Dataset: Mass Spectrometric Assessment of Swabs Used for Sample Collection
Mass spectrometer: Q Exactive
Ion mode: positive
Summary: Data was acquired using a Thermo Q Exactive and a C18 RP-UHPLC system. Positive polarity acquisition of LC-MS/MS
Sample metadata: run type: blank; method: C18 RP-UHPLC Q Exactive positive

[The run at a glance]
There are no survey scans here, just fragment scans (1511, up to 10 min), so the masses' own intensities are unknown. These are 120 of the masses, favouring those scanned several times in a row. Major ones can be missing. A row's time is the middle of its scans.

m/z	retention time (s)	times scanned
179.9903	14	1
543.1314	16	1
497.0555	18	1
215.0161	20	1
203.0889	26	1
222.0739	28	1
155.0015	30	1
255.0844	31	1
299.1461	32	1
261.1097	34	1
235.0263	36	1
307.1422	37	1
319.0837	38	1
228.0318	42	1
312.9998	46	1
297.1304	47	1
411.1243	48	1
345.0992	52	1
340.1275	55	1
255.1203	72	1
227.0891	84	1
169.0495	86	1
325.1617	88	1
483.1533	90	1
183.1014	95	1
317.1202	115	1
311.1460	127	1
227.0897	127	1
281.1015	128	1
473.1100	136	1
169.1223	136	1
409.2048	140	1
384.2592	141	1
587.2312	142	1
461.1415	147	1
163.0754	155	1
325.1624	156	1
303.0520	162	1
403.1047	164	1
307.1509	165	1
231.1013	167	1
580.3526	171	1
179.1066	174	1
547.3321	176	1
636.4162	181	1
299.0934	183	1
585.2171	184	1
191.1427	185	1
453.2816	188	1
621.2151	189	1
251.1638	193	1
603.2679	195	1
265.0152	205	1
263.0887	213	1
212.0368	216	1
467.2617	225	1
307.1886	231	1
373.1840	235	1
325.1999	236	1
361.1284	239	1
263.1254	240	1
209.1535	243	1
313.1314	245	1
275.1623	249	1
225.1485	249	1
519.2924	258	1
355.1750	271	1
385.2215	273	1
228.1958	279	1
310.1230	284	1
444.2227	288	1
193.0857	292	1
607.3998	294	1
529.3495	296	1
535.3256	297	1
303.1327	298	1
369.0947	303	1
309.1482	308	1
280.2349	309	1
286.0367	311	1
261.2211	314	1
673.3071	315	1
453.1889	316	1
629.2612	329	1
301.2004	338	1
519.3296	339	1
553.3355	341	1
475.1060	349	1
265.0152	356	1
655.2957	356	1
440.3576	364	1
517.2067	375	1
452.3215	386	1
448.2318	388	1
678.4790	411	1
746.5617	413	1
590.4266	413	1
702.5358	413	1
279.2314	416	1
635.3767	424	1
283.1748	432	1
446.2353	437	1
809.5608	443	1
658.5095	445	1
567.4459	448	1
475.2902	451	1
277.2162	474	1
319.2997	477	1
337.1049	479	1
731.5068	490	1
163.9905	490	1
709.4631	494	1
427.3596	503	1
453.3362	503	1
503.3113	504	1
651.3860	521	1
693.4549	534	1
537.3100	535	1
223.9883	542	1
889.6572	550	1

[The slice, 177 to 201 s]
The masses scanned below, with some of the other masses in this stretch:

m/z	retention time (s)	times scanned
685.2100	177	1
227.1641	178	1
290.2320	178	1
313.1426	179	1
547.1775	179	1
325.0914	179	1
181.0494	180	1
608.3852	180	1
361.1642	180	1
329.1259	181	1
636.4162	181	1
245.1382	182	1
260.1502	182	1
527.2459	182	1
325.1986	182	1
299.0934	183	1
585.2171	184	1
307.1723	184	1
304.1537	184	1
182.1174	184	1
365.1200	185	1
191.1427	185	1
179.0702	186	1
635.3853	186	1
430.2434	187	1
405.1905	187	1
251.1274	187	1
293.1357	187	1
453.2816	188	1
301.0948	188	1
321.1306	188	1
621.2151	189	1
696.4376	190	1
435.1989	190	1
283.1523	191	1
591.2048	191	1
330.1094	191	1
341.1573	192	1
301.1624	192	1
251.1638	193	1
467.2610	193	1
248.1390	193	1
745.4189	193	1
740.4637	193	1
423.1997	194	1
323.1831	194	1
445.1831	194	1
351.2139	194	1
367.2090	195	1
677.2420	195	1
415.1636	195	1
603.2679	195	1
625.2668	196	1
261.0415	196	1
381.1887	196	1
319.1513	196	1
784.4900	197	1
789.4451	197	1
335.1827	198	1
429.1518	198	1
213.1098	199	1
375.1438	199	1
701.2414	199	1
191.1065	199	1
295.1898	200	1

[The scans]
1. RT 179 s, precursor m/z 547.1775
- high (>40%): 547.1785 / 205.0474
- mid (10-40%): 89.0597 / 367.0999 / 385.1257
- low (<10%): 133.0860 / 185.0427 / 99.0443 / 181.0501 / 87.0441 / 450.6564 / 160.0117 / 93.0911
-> C25H32NaO12+; most likely C25H32O12 as [M+Na]+. No structure assigned. (p = 0.89).
Peak formulas, by exact mass:
87.0441 = C4H7O2+
89.0597 = C4H9O2+
99.0443 = C5H7O2+
133.0860 = C6H13O3+
181.0501 = C9H9O4+
185.0427 = C6H10NaO5+
205.0474 = C9H10NaO4+
367.0999 = C15H20NaO9+ loss of C10H12O3
385.1257 = C19H22NaO7+ loss of C6H10O5
547.1785 = C25H32NaO12+ precursor
Candidates for C25H32O12 [M+Na]+, with the chance of each:
COc1cc(C2Oc3cc(CCCO)cc(OC4OC(CO)C(O)C(O)C4O)c3OC2CO)ccc1O: 0.08
COc1cc(C2Oc3cc(CCCO)cc(O)c3OC2CO)ccc1OC1OC(CO)C(O)C(O)C1O: 0.07
none of these: 0.85

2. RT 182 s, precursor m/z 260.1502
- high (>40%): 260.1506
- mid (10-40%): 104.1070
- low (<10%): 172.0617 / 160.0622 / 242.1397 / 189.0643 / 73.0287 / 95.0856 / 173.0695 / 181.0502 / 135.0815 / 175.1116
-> Best ion formula, uncertain: C13H18N5O+. (p = 0.51).
Peak formulas, by exact mass:
95.0856 = C7H11+ loss of C6H7N5O
104.1070 = C5H14NO+ loss of C8H4N4
135.0815 = C9H11O+ loss of C4H7N5
160.0622 = C7H6N5+ loss of C6H12O
172.0617 = C8H6N5+ loss of C5H12O
189.0643 = C8H7N5O+•
242.1397 = C13H16N5+ loss of H2O
260.1506 = C13H18N5O+ precursor

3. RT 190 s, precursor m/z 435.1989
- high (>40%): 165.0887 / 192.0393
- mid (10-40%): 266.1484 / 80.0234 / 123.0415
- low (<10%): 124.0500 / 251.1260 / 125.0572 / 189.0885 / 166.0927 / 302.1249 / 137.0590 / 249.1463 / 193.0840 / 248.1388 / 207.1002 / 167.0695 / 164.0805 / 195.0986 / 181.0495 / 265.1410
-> Best ion formula, uncertain: C21H32NaO8+. (p = 0.58).
Peak formulas, by exact mass:
123.0415 = C5H8NaO2+
125.0572 = C5H10NaO2+
165.0887 = C8H14NaO2+
189.0885 = C10H14NaO2+
192.0393 = C8H9NaO4+•
251.1260 = C12H20NaO4+ loss of C9H12O4

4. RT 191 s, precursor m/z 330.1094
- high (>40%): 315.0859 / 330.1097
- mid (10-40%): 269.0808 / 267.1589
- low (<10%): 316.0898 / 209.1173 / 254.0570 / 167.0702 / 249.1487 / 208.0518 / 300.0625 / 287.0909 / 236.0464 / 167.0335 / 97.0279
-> Reads as metal adduct ion. (p = 0.59)

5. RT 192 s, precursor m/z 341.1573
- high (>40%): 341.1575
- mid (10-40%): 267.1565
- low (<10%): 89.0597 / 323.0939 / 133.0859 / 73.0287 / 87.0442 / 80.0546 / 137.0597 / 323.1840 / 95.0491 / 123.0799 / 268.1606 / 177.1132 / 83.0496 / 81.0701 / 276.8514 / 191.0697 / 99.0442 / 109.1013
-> Best ion formula, uncertain: C15H26NaO7+. (p = 0.64).
Peak formulas, by exact mass:
73.0287 = C3H5O2+
87.0442 = C4H7O2+
89.0597 = C4H9O2+
133.0859 = C6H13O3+
137.0597 = C8H9O2+
267.1565 = C13H24NaO4+ loss of C2H2O3
341.1575 = C15H26NaO7+ precursor

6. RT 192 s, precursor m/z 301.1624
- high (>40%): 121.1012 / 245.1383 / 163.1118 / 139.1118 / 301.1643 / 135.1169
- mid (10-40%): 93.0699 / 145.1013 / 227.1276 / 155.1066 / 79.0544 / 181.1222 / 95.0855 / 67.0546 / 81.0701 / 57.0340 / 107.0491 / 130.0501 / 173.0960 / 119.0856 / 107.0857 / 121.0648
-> Best ion formula, uncertain: C15H25O6+. A better scan would help confirm this. (p = 0.71).
Peak formulas, by exact mass:
57.0340 = C3H5O+
67.0546 = C5H7+
79.0544 = C6H7+
81.0701 = C6H9+
93.0699 = C7H9+
95.0855 = C7H11+
107.0491 = C7H7O+ loss of C8H18O5
107.0857 = C8H11+ loss of C7H14O6
119.0856 = C9H11+ loss of C6H14O6
121.0648 = C8H9O+ loss of C7H16O5
121.1012 = C9H13+ loss of C6H12O6
135.1169 = C10H15+ loss of C5H10O6
139.1118 = C9H15O+ loss of C6H10O5
145.1013 = C11H13+
155.1066 = C9H15O2+ loss of C6H10O4
163.1118 = C11H15O+ loss of C4H10O5
173.0960 = C12H13O+
181.1222 = C11H17O2+ loss of C4H8O4
227.1276 = C12H19O4+ loss of C3H6O2
245.1383 = C12H21O5+ loss of C3H4O
301.1643 = C15H25O6+ precursor

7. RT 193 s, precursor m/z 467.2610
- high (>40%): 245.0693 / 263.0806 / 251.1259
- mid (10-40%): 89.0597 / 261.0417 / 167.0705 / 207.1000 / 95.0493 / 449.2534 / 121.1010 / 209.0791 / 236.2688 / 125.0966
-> Best ion formula, uncertain: C23H40NaO8+. (p = 0.64).
Peak formulas, by exact mass:
89.0597 = C4H9O2+
95.0493 = C6H7O+
121.1010 = C9H13+
125.0966 = C8H13O+
167.0705 = C9H11O3+
207.1000 = C10H16NaO3+
209.0791 = C9H14NaO4+
251.1259 = C12H20NaO4+
449.2534 = C23H38NaO7+ loss of H2O

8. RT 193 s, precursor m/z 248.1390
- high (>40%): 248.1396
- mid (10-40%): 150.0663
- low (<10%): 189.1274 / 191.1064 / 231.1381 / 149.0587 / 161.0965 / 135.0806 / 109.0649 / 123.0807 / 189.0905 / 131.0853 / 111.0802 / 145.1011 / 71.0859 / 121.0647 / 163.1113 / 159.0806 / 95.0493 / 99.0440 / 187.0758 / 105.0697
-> Tentatively 3,N4-4-Oxo-(2E)-nonenal-cytosine, CCCCCC(=O)Cc1cnc2cc[nH]c(=O)n12 (C13H17N3O2, [M+H]+). (p = 0.52).
Peak formulas, by exact mass:
71.0859 = C5H11+ loss of C8H7N3O2
95.0493 = C6H7O+ loss of C7H11N3O
99.0440 = C5H7O2+ loss of C8H11N3
105.0697 = C8H9+ loss of C5H9N3O2
109.0649 = C7H9O+ loss of C6H9N3O
111.0802 = C7H11O+ loss of C6H7N3O
121.0647 = C8H9O+ loss of C5H9N3O
123.0807 = C8H11O+ loss of C5H7N3O
131.0853 = C10H11+ loss of C3H7N3O2
135.0806 = C9H11O+ loss of C4H7N3O
145.1011 = C11H13+ loss of C2H5N3O2
149.0587 = C7H7N3O+•
150.0663 = C7H8N3O+ loss of C6H10O
159.0806 = C11H11O+ loss of C2H7N3O
161.0965 = C11H13O+ loss of C2H5N3O
163.1113 = C11H15O+ loss of C2H3N3O
187.0758 = C12H11O2+ loss of CH7N3
189.0905 = C12H13O2+ loss of CH5N3
191.1064 = C12H15O2+ loss of CH3N3
248.1396 = C13H18N3O2+ precursor
Candidates for C13H17N3O2 [M+H]+, with the chance of each:
3,N4-4-Oxo-(2E)-nonenal-cytosine, CCCCCC(=O)Cc1cnc2cc[nH]c(=O)n12: 0.52
2-ethyl-N-(2-oxo-1,3-dihydrobenzimidazol-5-yl)butanamide, CCC(CC)C(=O)Nc1ccc2[nH]c(=O)[nH]c2c1: 0.04
none of these: 0.44

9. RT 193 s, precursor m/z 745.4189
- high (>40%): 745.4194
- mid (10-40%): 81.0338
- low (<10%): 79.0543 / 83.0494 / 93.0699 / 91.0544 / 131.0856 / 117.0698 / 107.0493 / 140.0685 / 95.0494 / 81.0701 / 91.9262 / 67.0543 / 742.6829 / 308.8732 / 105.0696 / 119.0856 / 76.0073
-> [M+Na]+ of C32H66O17, probably HO-PEG16-OH, OCCOCCOCCOCCOCCOCCOCCOCCOCCOCCOCCOCCOCCOCCOCCOCCO. (p = 0.78). Class: Organooxygen compounds. This ion alone may not settle the call.
Peak formulas, by exact mass:
67.0543 = C5H7+
79.0543 = C6H7+
81.0338 = C5H5O+
81.0701 = C6H9+
83.0494 = C5H7O+
91.0544 = C7H7+
93.0699 = C7H9+
95.0494 = C6H7O+
105.0696 = C8H9+
107.0493 = C7H7O+
117.0698 = C9H9+
119.0856 = C9H11+
131.0856 = C10H11+
745.4194 = C32H66NaO17+ precursor

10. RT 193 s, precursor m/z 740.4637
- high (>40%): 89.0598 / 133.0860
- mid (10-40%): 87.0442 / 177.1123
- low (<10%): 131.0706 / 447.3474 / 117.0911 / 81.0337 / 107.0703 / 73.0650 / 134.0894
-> Elutes with scan 9, and together they fit one molecule, C32H66O17, as [M+Na]+ there and [M+NH4]+ here. [M+NH4]+ of C32H66O17, probably HO-PEG16-OH, OCCOCCOCCOCCOCCOCCOCCOCCOCCOCCOCCOCCOCCOCCOCCOCCO. (p = 0.84). Class: Organooxygen compounds.
Peak formulas, by exact mass:
87.0442 = C4H7O2+
89.0598 = C4H9O2+ (*CCOCCO)
131.0706 = C6H11O3+
133.0860 = C6H13O3+ (*CCOCCOCCO)
177.1123 = C8H17O4+ (*CCOCCOCCOCCO)
Candidates for C32H66O17 [M+NH4]+, with the chance of each:
HO-PEG16-OH, OCCOCCOCCOCCOCCOCCOCCOCCOCCOCCOCCOCCOCCOCCOCCOCCO: 0.84
none of these: 0.16

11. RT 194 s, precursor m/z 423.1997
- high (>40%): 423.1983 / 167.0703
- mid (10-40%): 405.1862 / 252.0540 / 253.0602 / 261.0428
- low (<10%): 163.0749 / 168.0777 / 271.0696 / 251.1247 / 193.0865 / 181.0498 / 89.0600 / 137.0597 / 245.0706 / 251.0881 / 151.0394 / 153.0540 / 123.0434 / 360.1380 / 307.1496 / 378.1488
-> By mass alone: 89.0600 C4H9O2+.

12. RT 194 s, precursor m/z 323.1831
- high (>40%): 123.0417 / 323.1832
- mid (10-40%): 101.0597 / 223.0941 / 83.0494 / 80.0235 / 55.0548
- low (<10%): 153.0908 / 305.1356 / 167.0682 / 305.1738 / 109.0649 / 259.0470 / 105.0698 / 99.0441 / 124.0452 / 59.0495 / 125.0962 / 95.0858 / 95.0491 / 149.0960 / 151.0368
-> By mass alone: 83.0494 C5H7O+, 55.0548 C4H7+. Candidate ion formulas, none certain: C16H28NaO5+ 0.23.

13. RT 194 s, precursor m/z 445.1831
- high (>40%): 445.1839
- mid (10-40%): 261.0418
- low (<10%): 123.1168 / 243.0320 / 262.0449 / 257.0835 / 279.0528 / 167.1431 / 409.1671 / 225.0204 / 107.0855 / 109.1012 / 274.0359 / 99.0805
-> Composition C22H30NaO8+; not identified further. This ion alone may not settle the call.

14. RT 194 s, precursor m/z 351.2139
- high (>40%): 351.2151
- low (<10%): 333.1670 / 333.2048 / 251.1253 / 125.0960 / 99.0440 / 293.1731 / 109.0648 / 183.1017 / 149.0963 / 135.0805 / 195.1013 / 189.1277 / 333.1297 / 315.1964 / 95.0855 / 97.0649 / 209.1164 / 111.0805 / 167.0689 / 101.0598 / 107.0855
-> Composition C20H31O5+; not identified further. (p = 1.00).
Peak formulas, by exact mass:
95.0855 = C7H11+
97.0649 = C6H9O+
99.0440 = C5H7O2+
101.0598 = C5H9O2+
107.0855 = C8H11+
109.0648 = C7H9O+
111.0805 = C7H11O+
125.0960 = C8H13O+
135.0805 = C9H11O+
149.0963 = C10H13O+
183.1017 = C10H15O3+ loss of C10H16O2
189.1277 = C13H17O+ loss of C7H14O4
195.1013 = C11H15O3+ loss of C9H16O2
209.1164 = C12H17O3+ loss of C8H14O2
315.1964 = C20H27O3+ loss of 2 H2O
333.2048 = C20H29O4+ loss of H2O
351.2151 = C20H31O5+ precursor

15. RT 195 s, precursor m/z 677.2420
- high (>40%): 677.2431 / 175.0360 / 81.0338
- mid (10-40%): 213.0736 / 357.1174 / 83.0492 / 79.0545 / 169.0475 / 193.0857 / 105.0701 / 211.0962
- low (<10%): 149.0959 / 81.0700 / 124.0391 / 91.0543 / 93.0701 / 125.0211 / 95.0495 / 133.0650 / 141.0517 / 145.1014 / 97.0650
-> Best ion formula, uncertain: C31H42NaO15+. (p = 0.51).
Peak formulas, by exact mass:
79.0545 = C6H7+
81.0338 = C5H5O+
81.0700 = C6H9+
83.0492 = C5H7O+
91.0543 = C7H7+
93.0701 = C7H9+
95.0495 = C6H7O+
97.0650 = C6H9O+
105.0701 = C8H9+
125.0211 = C4H6NaO3+
133.0650 = C9H9O+
141.0517 = C5H10NaO3+
145.1014 = C11H13+
149.0959 = C10H13O+
169.0475 = C6H10NaO4+
175.0360 = C8H8NaO3+
193.0857 = C11H13O3+
211.0962 = C11H15O4+
213.0736 = C8H14NaO5+
677.2431 = C31H42NaO15+ precursor

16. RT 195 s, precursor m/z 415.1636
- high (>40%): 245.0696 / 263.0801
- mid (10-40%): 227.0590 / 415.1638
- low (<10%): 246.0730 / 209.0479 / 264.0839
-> Candidate ion formulas, none certain: C17H27N4O6S+ 0.10.

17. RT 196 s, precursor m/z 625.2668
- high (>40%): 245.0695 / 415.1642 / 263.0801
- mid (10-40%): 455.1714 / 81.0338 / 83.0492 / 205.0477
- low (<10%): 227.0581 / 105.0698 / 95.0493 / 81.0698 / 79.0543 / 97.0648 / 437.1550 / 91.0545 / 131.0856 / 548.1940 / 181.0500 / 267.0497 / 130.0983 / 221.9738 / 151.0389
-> By mass alone: 131.0856 C10H11+, 105.0698 C8H9+, 97.0648 C6H9O+, 95.0493 C6H7O+, 91.0545 C7H7+, 83.0492 C5H7O+, 81.0698 C6H9+, 81.0338 C5H5O+, 79.0543 C6H7+.

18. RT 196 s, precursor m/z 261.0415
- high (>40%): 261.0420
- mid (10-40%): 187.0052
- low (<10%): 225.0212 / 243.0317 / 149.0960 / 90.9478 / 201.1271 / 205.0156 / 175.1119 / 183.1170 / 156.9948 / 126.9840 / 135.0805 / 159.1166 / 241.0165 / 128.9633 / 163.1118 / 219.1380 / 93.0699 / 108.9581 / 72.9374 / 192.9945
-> Reads as iron adduct ion (FeC9H17O5+). (p = 0.73)

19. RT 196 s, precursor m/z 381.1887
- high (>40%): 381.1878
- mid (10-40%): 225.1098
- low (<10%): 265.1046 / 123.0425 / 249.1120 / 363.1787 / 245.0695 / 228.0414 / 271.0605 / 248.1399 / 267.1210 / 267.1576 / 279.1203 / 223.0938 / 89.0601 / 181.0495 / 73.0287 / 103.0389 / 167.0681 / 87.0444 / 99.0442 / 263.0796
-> C18H30NaO7+; most likely C18H30O7 as [M+Na]+. No structure assigned. (p = 0.71).
Peak formulas, by exact mass:
73.0287 = C3H5O2+
87.0444 = C4H7O2+
89.0601 = C4H9O2+
99.0442 = C5H7O2+
103.0389 = C4H7O3+
123.0425 = C5H8NaO2+
167.0681 = C7H12NaO3+
181.0495 = C9H9O4+
223.0938 = C10H16NaO4+ loss of C8H14O3
225.1098 = C10H18NaO4+ loss of C8H12O3
248.1399 = C15H20O3+•
265.1046 = C12H18NaO5+ loss of C6H12O2
267.1210 = C12H20NaO5+ loss of C6H10O2
267.1576 = C13H24NaO4+ loss of C5H6O3
279.1203 = C13H20NaO5+ loss of C5H10O2
363.1787 = C18H28NaO6+ loss of H2O
381.1878 = C18H30NaO7+ precursor

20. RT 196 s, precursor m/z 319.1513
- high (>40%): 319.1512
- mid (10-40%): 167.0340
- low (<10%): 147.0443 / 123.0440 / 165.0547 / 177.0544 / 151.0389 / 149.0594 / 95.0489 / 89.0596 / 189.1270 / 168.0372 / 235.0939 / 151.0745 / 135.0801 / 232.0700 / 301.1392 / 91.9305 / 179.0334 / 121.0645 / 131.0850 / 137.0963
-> C16H24NaO5+; most likely C16H24O5 as [M+Na]+. No structure assigned. (p = 0.84).
Peak formulas, by exact mass:
95.0489 = C6H7O+
123.0440 = C7H7O2+ loss of C9H17NaO3
147.0443 = C9H7O2+
149.0594 = C9H9O2+ loss of C7H15NaO3
151.0389 = C8H7O3+ loss of C8H17NaO2
165.0547 = C9H9O3+ loss of C7H15NaO2
167.0340 = C8H7O4+ loss of C8H17NaO
177.0544 = C10H9O3+
319.1512 = C16H24NaO5+ precursor

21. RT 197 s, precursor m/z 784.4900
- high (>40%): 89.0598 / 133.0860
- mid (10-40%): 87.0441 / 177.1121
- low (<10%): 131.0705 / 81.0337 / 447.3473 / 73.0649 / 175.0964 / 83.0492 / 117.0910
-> [M+NH4]+ of C34H70O18, probably HO-PEG17-OH, OCCOCCOCCOCCOCCOCCOCCOCCOCCOCCOCCOCCOCCOCCOCCOCCOCCO. (p = 0.87). Class: Organooxygen compounds.
Peak formulas, by exact mass:
81.0337 = C5H5O+
87.0441 = C4H7O2+
89.0598 = C4H9O2+ (*CCOCCO)
131.0705 = C6H11O3+
133.0860 = C6H13O3+ (*CCOCCOCCO)
177.1121 = C8H17O4+ (*CCOCCOCCOCCO)
Candidates for C34H70O18 [M+NH4]+, with the chance of each:
HO-PEG17-OH, OCCOCCOCCOCCOCCOCCOCCOCCOCCOCCOCCOCCOCCOCCOCCOCCOCCO: 0.87
none of these: 0.13

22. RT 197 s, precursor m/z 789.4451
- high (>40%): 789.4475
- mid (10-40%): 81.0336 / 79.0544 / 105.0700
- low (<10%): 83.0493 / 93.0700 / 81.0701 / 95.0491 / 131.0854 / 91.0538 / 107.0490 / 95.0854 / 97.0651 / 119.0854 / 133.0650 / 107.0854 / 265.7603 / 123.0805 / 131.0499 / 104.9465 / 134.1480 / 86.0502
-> Elutes with scan 21, and the two masses fit one molecule, C34H70O18, as [M+NH4]+ there and [M+Na]+ here. [M+Na]+ of C34H70O18, probably HO-PEG17-OH, OCCOCCOCCOCCOCCOCCOCCOCCOCCOCCOCCOCCOCCOCCOCCOCCOCCO. (p = 0.74). Class: Organooxygen compounds. This ion alone may not settle the call.
Peak formulas, by exact mass:
79.0544 = C6H7+
81.0336 = C5H5O+
81.0701 = C6H9+
83.0493 = C5H7O+
91.0538 = C7H7+
93.0700 = C7H9+
95.0491 = C6H7O+
95.0854 = C7H11+
97.0651 = C6H9O+
105.0700 = C8H9+
107.0490 = C7H7O+
107.0854 = C8H11+
119.0854 = C9H11+
123.0805 = C8H11O+
131.0499 = C9H7O+
131.0854 = C10H11+
133.0650 = C9H9O+
789.4475 = C34H70NaO18+ precursor

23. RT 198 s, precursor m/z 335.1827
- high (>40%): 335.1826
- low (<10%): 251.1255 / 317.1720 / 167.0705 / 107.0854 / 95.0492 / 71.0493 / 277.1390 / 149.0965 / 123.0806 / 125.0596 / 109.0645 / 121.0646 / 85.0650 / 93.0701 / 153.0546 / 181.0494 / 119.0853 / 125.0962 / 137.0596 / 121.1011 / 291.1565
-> Best ion formula, uncertain: C17H28NaO5+. (p = 0.70).
Peak formulas, by exact mass:
71.0493 = C4H7O+
85.0650 = C5H9O+
93.0701 = C7H9+
95.0492 = C6H7O+
107.0854 = C8H11+
109.0645 = C7H9O+
119.0853 = C9H11+
121.0646 = C8H9O+
121.1011 = C9H13+
123.0806 = C8H11O+
125.0596 = C7H9O2+
125.0962 = C8H13O+
137.0596 = C8H9O2+ loss of C9H19NaO3
149.0965 = C10H13O+ loss of C7H15NaO4
153.0546 = C8H9O3+ loss of C9H19NaO2
167.0705 = C9H11O3+ loss of C8H17NaO2
181.0494 = C9H9O4+
251.1255 = C12H20NaO4+ loss of C5H8O
291.1565 = C15H24NaO4+ loss of C2H4O
317.1720 = C17H26NaO4+ loss of H2O
335.1826 = C17H28NaO5+ precursor

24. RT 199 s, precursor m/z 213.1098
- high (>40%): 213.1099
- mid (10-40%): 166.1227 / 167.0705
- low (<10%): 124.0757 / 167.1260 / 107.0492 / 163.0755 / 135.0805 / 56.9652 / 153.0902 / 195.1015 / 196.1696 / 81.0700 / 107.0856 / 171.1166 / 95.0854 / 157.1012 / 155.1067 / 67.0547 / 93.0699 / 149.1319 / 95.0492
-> Reads as inorganic or metal-containing ion. A better scan would help confirm this. (p = 0.78)

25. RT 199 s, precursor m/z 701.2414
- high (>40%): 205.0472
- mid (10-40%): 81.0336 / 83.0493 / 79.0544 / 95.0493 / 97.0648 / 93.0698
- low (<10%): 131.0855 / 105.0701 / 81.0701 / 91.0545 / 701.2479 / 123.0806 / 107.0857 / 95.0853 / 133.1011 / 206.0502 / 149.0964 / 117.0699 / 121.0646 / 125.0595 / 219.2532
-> Candidate ion formulas, none certain: C28H46O18P+ 0.74; C33H42NaO15+ 0.13; C30H46KO16+ 0.12. If right, neutral C28H45O18P, [M+H]+. If C28H46O18P+: assigned ions: 205.0472 C4H14O7P+, 131.0855 C10H11+, 123.0806 C8H11O+, 107.0857 C8H11+, 105.0701 C8H9+, 97.0648 C6H9O+, 95.0493 C6H7O+, 93.0698 C7H9+, 91.0545 C7H7+, 83.0493 C5H7O+, 81.0701 C6H9+, 81.0336 C5H5O+, 79.0544 C6H7+.

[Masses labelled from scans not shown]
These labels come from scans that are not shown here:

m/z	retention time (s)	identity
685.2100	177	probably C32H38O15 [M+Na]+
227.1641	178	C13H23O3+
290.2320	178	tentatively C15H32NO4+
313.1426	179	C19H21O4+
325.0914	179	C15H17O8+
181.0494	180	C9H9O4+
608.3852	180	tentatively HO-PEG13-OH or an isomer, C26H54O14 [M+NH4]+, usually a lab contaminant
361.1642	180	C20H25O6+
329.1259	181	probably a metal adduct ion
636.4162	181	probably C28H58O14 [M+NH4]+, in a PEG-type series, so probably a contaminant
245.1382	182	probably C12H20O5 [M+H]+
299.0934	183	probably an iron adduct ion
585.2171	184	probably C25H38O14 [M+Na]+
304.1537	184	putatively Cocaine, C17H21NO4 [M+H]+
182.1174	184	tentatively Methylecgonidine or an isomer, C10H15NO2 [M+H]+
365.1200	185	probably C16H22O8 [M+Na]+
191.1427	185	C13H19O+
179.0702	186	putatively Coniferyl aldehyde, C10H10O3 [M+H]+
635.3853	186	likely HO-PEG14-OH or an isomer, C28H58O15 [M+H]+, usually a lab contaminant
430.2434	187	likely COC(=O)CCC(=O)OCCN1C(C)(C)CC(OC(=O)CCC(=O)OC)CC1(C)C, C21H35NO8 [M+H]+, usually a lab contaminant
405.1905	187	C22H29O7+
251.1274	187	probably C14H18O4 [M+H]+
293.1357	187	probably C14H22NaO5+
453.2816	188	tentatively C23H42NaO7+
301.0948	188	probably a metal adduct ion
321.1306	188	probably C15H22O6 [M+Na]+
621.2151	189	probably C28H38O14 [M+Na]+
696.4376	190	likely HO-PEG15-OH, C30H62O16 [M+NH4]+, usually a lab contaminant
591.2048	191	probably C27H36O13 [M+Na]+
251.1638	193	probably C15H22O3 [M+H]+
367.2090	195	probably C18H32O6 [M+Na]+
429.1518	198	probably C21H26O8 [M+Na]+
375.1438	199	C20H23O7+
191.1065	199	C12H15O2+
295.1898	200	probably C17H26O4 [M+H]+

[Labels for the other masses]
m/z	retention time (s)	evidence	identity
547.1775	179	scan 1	probably C25H32O12 [M+Na]+
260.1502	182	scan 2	tentatively C13H18N5O+
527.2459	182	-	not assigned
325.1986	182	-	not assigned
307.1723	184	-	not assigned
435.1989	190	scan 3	tentatively C21H32NaO8+
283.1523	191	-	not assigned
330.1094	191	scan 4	probably a metal adduct ion
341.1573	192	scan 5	tentatively C15H26NaO7+
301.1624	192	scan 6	tentatively C15H25O6+
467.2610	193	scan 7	tentatively C23H40NaO8+
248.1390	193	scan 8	tentatively 3,N4-4-Oxo-(2E)-nonenal-cytosine, C13H17N3O2 [M+H]+
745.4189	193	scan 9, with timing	probably [M+Na]+ of the molecule that gives 740.4637 (likely HO-PEG16-OH), usually a lab contaminant
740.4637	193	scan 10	likely HO-PEG16-OH, C32H66O17 [M+NH4]+, usually a lab contaminant
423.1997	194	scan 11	not assigned
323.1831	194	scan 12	not assigned
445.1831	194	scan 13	probably C22H30NaO8+
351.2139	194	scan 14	C20H31O5+
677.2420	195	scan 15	tentatively C31H42NaO15+
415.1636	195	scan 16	not assigned
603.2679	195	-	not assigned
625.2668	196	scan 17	not assigned
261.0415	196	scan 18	probably an iron adduct ion
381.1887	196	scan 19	probably C18H30O7 [M+Na]+
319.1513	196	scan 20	probably C16H24O5 [M+Na]+
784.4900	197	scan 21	likely HO-PEG17-OH, C34H70O18 [M+NH4]+, usually a lab contaminant
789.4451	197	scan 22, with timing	probably [M+Na]+ of the molecule that gives 784.4900 (likely HO-PEG17-OH), usually a lab contaminant
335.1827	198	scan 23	tentatively C17H28NaO5+
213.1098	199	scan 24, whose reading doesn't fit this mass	not assigned
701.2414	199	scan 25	not assigned

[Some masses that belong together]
- At 193 s, 2 masses probably come from one molecule, likely HO-PEG16-OH (C32H66O17), usually a lab contaminant: 740.4637 [M+NH4]+ and 745.4189 [M+Na]+.
- At 197 s, 2 masses probably come from one molecule, likely HO-PEG17-OH (C34H70O18), usually a lab contaminant: 784.4900 [M+NH4]+ and 789.4451 [M+Na]+.